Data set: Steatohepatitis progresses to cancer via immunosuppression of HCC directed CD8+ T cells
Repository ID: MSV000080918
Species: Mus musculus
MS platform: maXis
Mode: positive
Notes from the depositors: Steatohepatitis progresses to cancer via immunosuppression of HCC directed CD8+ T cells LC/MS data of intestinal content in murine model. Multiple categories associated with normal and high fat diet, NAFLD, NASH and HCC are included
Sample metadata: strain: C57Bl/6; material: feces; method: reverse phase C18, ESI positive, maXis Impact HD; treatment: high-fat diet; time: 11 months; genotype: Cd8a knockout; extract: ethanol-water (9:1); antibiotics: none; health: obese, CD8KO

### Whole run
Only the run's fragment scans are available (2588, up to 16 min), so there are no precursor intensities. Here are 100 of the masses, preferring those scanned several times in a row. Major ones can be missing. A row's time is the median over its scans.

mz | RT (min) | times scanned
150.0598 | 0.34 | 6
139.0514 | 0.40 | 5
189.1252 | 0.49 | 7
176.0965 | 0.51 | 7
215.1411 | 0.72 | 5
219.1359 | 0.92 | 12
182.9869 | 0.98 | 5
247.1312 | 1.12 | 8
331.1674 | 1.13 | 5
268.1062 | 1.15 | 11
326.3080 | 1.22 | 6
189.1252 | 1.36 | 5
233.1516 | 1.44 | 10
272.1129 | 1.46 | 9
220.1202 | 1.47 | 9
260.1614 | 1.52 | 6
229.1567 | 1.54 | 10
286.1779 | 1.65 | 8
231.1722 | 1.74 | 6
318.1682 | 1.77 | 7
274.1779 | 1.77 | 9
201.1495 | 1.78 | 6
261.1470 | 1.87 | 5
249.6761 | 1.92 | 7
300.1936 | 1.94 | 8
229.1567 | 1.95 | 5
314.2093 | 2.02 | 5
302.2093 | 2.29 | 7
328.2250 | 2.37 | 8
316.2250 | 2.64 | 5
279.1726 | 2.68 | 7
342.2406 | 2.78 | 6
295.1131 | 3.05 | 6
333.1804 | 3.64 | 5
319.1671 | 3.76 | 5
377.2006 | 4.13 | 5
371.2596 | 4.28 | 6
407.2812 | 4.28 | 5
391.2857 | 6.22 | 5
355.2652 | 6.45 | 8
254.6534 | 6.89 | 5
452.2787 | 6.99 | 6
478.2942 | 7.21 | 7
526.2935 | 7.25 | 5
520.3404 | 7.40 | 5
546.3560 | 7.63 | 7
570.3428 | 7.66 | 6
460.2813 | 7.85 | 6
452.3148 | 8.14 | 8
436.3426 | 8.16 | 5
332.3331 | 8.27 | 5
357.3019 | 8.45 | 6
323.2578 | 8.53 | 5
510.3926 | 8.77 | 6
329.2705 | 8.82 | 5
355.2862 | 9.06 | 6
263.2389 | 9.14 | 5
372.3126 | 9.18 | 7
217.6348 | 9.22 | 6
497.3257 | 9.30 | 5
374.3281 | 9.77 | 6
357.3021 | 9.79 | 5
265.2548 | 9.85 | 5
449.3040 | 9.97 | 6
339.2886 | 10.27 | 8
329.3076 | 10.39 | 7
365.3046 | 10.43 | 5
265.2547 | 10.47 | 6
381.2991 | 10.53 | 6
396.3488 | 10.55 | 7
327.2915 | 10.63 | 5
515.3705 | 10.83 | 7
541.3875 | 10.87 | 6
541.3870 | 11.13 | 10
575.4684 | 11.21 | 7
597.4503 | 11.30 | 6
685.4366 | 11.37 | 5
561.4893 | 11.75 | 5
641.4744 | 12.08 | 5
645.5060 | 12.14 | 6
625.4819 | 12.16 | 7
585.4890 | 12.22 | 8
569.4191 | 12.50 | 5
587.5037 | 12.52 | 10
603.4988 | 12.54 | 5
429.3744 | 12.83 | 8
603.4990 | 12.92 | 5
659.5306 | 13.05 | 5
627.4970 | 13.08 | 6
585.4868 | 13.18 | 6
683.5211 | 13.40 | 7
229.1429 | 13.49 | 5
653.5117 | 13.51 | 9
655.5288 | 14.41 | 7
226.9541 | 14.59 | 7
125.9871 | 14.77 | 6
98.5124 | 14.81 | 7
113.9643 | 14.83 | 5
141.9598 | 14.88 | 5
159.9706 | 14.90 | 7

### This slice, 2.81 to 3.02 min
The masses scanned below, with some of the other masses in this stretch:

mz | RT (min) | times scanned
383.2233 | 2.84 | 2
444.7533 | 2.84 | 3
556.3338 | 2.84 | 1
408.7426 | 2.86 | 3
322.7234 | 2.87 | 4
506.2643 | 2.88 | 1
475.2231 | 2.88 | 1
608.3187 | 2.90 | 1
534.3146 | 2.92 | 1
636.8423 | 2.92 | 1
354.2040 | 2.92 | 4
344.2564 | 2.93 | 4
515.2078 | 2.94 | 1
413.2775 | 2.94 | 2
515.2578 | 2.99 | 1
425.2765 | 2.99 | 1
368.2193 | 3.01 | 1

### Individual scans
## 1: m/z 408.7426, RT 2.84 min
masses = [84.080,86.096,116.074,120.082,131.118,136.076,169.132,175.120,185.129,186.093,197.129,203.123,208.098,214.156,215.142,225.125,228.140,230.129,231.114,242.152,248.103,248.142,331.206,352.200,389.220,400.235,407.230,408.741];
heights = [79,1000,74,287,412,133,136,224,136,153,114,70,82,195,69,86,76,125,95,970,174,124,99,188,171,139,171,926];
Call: Fragments with one fitting formula: 86.096 C5H12N+, 84.080 C5H10N+. Commonly read as 86.096 (leucine or isoleucine immonium), though other structures fit. No formula scored well. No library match.

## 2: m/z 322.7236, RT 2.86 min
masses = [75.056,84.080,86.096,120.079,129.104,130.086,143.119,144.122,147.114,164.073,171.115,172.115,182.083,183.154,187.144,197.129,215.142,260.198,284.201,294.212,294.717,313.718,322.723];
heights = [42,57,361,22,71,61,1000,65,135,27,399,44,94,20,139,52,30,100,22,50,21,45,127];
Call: Fragments with one fitting formula: 86.096 C5H12N+, 84.080 C5H10N+. Commonly read as 86.096 (leucine or isoleucine immonium), though other structures fit. No formula scored well. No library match.

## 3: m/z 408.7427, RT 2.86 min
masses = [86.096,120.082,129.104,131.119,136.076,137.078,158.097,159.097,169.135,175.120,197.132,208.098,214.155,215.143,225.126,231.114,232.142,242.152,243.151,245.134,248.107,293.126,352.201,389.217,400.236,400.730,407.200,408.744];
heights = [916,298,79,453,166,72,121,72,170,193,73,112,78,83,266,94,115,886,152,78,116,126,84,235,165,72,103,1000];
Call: Fragments with one fitting formula: 86.096 C5H12N+. Commonly read as 86.096 (leucine or isoleucine immonium), though other structures fit. No formula scored well. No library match.

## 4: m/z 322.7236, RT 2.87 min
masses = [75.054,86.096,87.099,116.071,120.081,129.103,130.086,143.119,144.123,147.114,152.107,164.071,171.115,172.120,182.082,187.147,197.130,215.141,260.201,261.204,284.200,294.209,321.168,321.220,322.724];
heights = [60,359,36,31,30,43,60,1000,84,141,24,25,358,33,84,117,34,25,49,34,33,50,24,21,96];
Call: Fragments with one fitting formula: 86.096 C5H12N+, 75.054 C2H7N2O+. Commonly read as 86.096 (leucine or isoleucine immonium), though other structures fit. No formula scored well. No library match.

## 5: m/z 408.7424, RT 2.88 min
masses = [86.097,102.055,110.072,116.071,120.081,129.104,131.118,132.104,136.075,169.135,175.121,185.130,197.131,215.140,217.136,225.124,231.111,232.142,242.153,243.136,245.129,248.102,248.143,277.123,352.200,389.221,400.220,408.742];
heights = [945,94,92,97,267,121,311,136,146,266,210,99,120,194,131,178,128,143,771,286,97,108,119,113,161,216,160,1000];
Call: Fragments with one fitting formula: 132.104 C6H14NO2+, 116.071 C5H10NO2+, 102.055 C4H8NO2+, 86.097 C5H12N+. Commonly read as 86.097 (leucine or isoleucine immonium), though other structures fit. No formula scored well. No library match.

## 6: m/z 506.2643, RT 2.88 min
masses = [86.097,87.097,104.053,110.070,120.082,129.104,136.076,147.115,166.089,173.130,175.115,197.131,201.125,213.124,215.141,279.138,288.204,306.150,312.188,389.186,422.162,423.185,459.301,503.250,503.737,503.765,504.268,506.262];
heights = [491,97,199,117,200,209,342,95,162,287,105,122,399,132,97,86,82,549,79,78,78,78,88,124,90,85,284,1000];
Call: Fragments with one fitting formula: 86.097 C5H12N+. Commonly read as 86.097 (leucine or isoleucine immonium), though other structures fit. No formula scored well. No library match.

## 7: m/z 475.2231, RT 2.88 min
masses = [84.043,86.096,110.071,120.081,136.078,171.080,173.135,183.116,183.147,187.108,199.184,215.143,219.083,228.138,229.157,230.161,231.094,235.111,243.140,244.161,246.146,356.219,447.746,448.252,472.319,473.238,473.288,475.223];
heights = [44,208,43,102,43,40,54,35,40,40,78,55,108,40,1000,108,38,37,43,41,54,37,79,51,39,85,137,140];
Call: Likely formula C20H34N4O7S ([M+H]+, ion C20H35N4O7S+).
Possible structures for C20H34N4O7S [M+H]+ (probability):
  CCC(C)C(NC(=O)C1CCCN1C(=O)C(CCSC)NC(=O)C(N)CC(=O)O)C(=O)O (in silico) (9%)
  CSCCC(NC(=O)C(N)CC(=O)O)C(=O)N1CCCC1C(=O)NC(CC(C)C)C(=O)O (in silico) (4%)
  none of these (87%)
Peak assignments:
  475.223 precursor
  246.146 C10H20N3O4+
  229.157 C11H21N2O3+
  215.143 C15H19O+
  120.081 C8H10N+
  110.071 C5H8N3+
  86.096 C5H12N+

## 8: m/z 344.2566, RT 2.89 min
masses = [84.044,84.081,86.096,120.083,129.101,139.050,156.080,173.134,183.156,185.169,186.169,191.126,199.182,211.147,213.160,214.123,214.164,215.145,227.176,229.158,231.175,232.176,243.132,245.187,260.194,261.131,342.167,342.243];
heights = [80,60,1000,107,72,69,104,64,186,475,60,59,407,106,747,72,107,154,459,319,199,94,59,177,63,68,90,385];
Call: Likely formula C17H33N3O4 ([M+H]+, ion C17H34N3O4+).
Peak assignments:
  245.187 C12H25N2O3+ loss of C5H9NO
  231.175 C16H23O+
  227.176 C12H23N2O2+
  215.145 C15H19O+
  213.160 C11H21N2O2+
  199.182 C11H23N2O+
  173.134 C13H17+
  156.080 C11H10N+
  139.050 C6H7N2O2+
  120.083 C8H10N+
  86.096 C5H12N+
  84.081 C5H10N+
  84.044 C4H6NO+

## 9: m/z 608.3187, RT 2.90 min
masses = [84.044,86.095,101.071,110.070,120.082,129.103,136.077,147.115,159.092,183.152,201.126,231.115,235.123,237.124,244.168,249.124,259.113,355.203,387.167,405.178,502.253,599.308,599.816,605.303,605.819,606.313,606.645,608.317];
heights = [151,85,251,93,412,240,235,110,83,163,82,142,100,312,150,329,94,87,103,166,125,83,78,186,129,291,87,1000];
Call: Fragments with one fitting formula: 101.071 C4H9N2O+, 86.095 C5H12N+. Commonly read as 86.095 (leucine or isoleucine immonium), though other structures fit. No formula scored well. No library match.

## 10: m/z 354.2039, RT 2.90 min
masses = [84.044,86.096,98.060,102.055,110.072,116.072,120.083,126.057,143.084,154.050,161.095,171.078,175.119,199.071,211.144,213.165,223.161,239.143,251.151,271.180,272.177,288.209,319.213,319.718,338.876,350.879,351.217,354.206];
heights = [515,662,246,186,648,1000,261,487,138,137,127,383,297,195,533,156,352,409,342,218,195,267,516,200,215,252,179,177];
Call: Tentative composition C17H28N3O5+. This scan alone may not settle the call.
Peak assignments:
  354.206 precursor
  272.177 C16H22N3O+
  213.165 C16H21+
  211.144 C11H19N2O2+
  199.071 C8H11N2O4+
  171.078 C7H11N2O3+
  154.050 C7H8NO3+
  143.084 C11H11+
  126.057 C6H8NO2+
  120.083 C8H10N+
  116.072 C5H10NO2+
  110.072 C5H8N3+
  102.055 C4H8NO2+
  98.060 C5H8NO+
  86.096 C5H12N+
  84.044 C4H6NO+

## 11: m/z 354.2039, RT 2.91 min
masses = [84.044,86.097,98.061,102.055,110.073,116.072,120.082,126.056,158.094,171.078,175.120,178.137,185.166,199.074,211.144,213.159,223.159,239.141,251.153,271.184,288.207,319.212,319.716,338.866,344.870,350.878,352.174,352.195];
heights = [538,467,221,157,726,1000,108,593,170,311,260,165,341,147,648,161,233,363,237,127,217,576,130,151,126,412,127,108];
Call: Tentative composition C17H28N3O5+.
Peak assignments:
  239.141 C12H19N2O3+
  213.159 C11H21N2O2+
  211.144 C11H19N2O2+
  199.074 C8H11N2O4+
  185.166 C10H21N2O+
  171.078 C7H11N2O3+
  158.094 C6H12N3O2+
  126.056 C6H8NO2+
  120.082 C8H10N+
  116.072 C5H10NO2+
  102.055 C4H8NO2+
  98.061 C5H8NO+
  86.097 C5H12N+
  84.044 C4H6NO+

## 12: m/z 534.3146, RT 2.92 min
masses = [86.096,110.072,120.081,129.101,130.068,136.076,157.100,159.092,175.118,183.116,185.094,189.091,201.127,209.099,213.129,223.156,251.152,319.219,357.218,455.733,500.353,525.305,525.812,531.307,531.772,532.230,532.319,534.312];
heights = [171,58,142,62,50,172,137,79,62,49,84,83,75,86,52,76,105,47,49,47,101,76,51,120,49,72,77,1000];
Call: Fragments with one fitting formula: 86.096 C5H12N+. Commonly read as 86.096 (leucine or isoleucine immonium), though other structures fit. No formula scored well. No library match.

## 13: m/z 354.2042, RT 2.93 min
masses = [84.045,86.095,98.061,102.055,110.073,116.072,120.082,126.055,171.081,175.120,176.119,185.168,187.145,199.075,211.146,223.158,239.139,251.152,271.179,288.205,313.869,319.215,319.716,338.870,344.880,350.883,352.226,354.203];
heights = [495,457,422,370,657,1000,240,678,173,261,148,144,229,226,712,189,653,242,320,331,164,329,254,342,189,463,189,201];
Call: Tentative composition C17H28N3O5+.
Peak assignments:
  354.203 precursor
  239.139 C12H19N2O3+
  211.146 C11H19N2O2+
  187.145 C9H19N2O2+
  176.119 C10H14N3+
  171.081 C12H11O+
  126.055 C6H8NO2+
  120.082 C8H10N+
  116.072 C5H10NO2+
  110.073 C5H8N3+
  102.055 C4H8NO2+
  98.061 C5H8NO+
  86.095 C5H12N+
  84.045 C4H6NO+

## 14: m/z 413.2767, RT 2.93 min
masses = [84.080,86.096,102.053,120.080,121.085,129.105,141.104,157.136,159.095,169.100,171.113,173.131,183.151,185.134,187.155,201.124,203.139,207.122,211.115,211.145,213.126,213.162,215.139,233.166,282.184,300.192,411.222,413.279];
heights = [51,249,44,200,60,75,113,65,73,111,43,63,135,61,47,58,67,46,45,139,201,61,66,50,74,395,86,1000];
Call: Likely formula C20H36N4O5 ([M+H]+, ion C20H37N4O5+). Likely class: Polypeptides.
Peak assignments:
  413.279 precursor
  300.192 C14H26N3O4+
  233.166 C14H21N2O+
  215.139 C10H19N2O3+
  213.162 C11H21N2O2+
  213.126 C10H17N2O3+
  211.145 C11H19N2O2+
  203.139 C9H19N2O3+
  201.124 C9H17N2O3+
  187.155 C8H19N4O+
  185.134 C14H17+
  183.151 C10H19N2O+
  173.131 C8H17N2O2+
  171.113 C8H15N2O2+
  169.100 C8H13N2O2+
  141.104 C7H13N2O+
  120.080 C8H10N+
  86.096 C5H12N+
  84.080 C5H10N+

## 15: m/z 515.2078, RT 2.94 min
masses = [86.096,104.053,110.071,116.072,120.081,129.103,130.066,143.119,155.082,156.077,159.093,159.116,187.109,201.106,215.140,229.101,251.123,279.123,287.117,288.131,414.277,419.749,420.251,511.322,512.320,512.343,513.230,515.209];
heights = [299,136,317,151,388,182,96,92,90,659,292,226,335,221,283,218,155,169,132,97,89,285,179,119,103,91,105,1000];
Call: Fragments with one fitting formula: 116.072 C5H10NO2+, 86.096 C5H12N+. Commonly read as 86.096 (leucine or isoleucine immonium), though other structures fit. No formula scored well. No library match.

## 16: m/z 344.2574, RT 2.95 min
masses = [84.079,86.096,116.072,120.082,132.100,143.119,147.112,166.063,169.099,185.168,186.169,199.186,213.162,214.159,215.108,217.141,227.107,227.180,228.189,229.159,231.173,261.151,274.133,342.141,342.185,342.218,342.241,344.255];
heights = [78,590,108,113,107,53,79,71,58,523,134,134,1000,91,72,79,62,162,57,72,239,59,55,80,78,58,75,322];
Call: Likely formula C17H33N3O4 ([M+H]+, ion C17H34N3O4+). Likely class: Polypeptides.
Peak assignments:
  344.255 precursor
  229.159 C16H21O+
  214.159 C15H20N+
  169.099 C8H13N2O2+
  166.063 C7H8N3O2+
  147.112 C6H15N2O2+
  143.119 C7H15N2O+
  120.082 C8H10N+
  116.072 C5H10NO2+
  86.096 C5H12N+

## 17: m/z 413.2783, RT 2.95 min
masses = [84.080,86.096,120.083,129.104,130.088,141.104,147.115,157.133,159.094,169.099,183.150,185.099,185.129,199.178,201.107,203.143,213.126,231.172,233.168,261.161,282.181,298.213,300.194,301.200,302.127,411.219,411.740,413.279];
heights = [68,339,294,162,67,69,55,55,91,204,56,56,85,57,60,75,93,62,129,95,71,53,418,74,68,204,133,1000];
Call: Likely formula C20H36N4O5 ([M+H]+, ion C20H37N4O5+). This scan alone may not settle the call.
Peak assignments:
  413.279 precursor
  298.213 C15H28N3O3+
  282.181 C14H24N3O3+
  233.168 C14H21N2O+
  231.172 C11H23N2O3+
  203.143 C14H19O+
  185.129 C9H17N2O2+
  183.150 C10H19N2O+
  169.099 C8H13N2O2+
  159.094 C10H11N2+
  157.133 C8H17N2O+
  147.115 C6H15N2O2+
  141.104 C7H13N2O+
  130.088 C6H12NO2+
  129.104 C6H13N2O+
  120.083 C8H10N+
  86.096 C5H12N+
  84.080 C5H10N+

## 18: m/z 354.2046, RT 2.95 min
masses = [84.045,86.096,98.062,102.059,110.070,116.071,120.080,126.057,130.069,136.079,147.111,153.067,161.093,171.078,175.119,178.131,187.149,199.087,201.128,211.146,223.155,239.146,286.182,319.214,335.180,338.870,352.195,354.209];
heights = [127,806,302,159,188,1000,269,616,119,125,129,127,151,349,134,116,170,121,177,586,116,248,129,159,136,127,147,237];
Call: Tentative composition C17H28N3O5+. Another ion of the same compound would help confirm this.
Peak assignments:
  223.155 C10H23O5+
  211.146 C11H19N2O2+
  201.128 C14H17O+
  187.149 C14H19+
  171.078 C7H11N2O3+
  161.093 C6H13N2O3+
  153.067 C7H9N2O2+
  126.057 C6H8NO2+
  120.080 C8H10N+
  116.071 C5H10NO2+
  110.070 C5H8N3+
  98.062 C5H8NO+
  86.096 C5H12N+
  84.045 C4H6NO+

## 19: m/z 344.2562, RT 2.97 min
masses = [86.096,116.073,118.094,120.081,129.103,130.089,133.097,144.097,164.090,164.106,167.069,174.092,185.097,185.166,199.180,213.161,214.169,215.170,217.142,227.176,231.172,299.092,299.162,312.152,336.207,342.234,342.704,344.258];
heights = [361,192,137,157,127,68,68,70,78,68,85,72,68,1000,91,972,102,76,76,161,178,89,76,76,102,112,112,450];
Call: Likely formula C17H33N3O4 ([M+H]+, ion C17H34N3O4+). Likely class: Polypeptides.
Peak assignments:
  344.258 precursor
  231.172 C11H23N2O3+
  227.176 C12H23N2O2+
  213.161 C11H21N2O2+
  199.180 C11H23N2O+
  185.166 C10H21N2O+
  185.097 C13H13O+
  174.092 C11H12NO+
  164.106 C10H14NO+
  133.097 C5H13N2O2+
  130.089 C6H12NO2+
  129.103 C6H13N2O+
  120.081 C8H10N+
  116.073 C5H10NO2+
  86.096 C5H12N+

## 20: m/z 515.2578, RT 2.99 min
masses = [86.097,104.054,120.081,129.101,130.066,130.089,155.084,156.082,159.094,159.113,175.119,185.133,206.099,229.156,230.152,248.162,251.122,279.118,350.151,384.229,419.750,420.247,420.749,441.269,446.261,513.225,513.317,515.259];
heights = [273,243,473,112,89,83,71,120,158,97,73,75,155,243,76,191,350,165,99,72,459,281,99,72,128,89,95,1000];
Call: Fragments with one fitting formula: 130.089 C6H12NO2+, 86.097 C5H12N+. Commonly read as 86.097 (leucine or isoleucine immonium), though other structures fit. No formula scored well. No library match.

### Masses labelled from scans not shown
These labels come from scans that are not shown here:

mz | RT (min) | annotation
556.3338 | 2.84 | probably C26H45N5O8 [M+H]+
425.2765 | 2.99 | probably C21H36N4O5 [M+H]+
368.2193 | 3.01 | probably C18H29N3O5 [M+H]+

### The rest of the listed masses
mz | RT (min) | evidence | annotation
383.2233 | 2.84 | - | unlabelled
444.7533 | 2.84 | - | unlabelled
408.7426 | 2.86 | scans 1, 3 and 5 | unlabelled
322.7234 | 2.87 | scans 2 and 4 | unlabelled
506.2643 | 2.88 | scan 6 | unlabelled
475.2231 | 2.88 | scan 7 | probably C20H34N4O7S [M+H]+
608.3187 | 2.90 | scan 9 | unlabelled
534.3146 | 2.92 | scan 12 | unlabelled
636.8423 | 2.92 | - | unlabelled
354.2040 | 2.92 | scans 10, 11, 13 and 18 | tentatively C17H28N3O5+
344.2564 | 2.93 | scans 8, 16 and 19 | probably C17H33N3O4 [M+H]+
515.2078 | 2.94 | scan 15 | unlabelled
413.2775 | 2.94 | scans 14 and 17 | probably C20H36N4O5 [M+H]+
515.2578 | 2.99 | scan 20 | unlabelled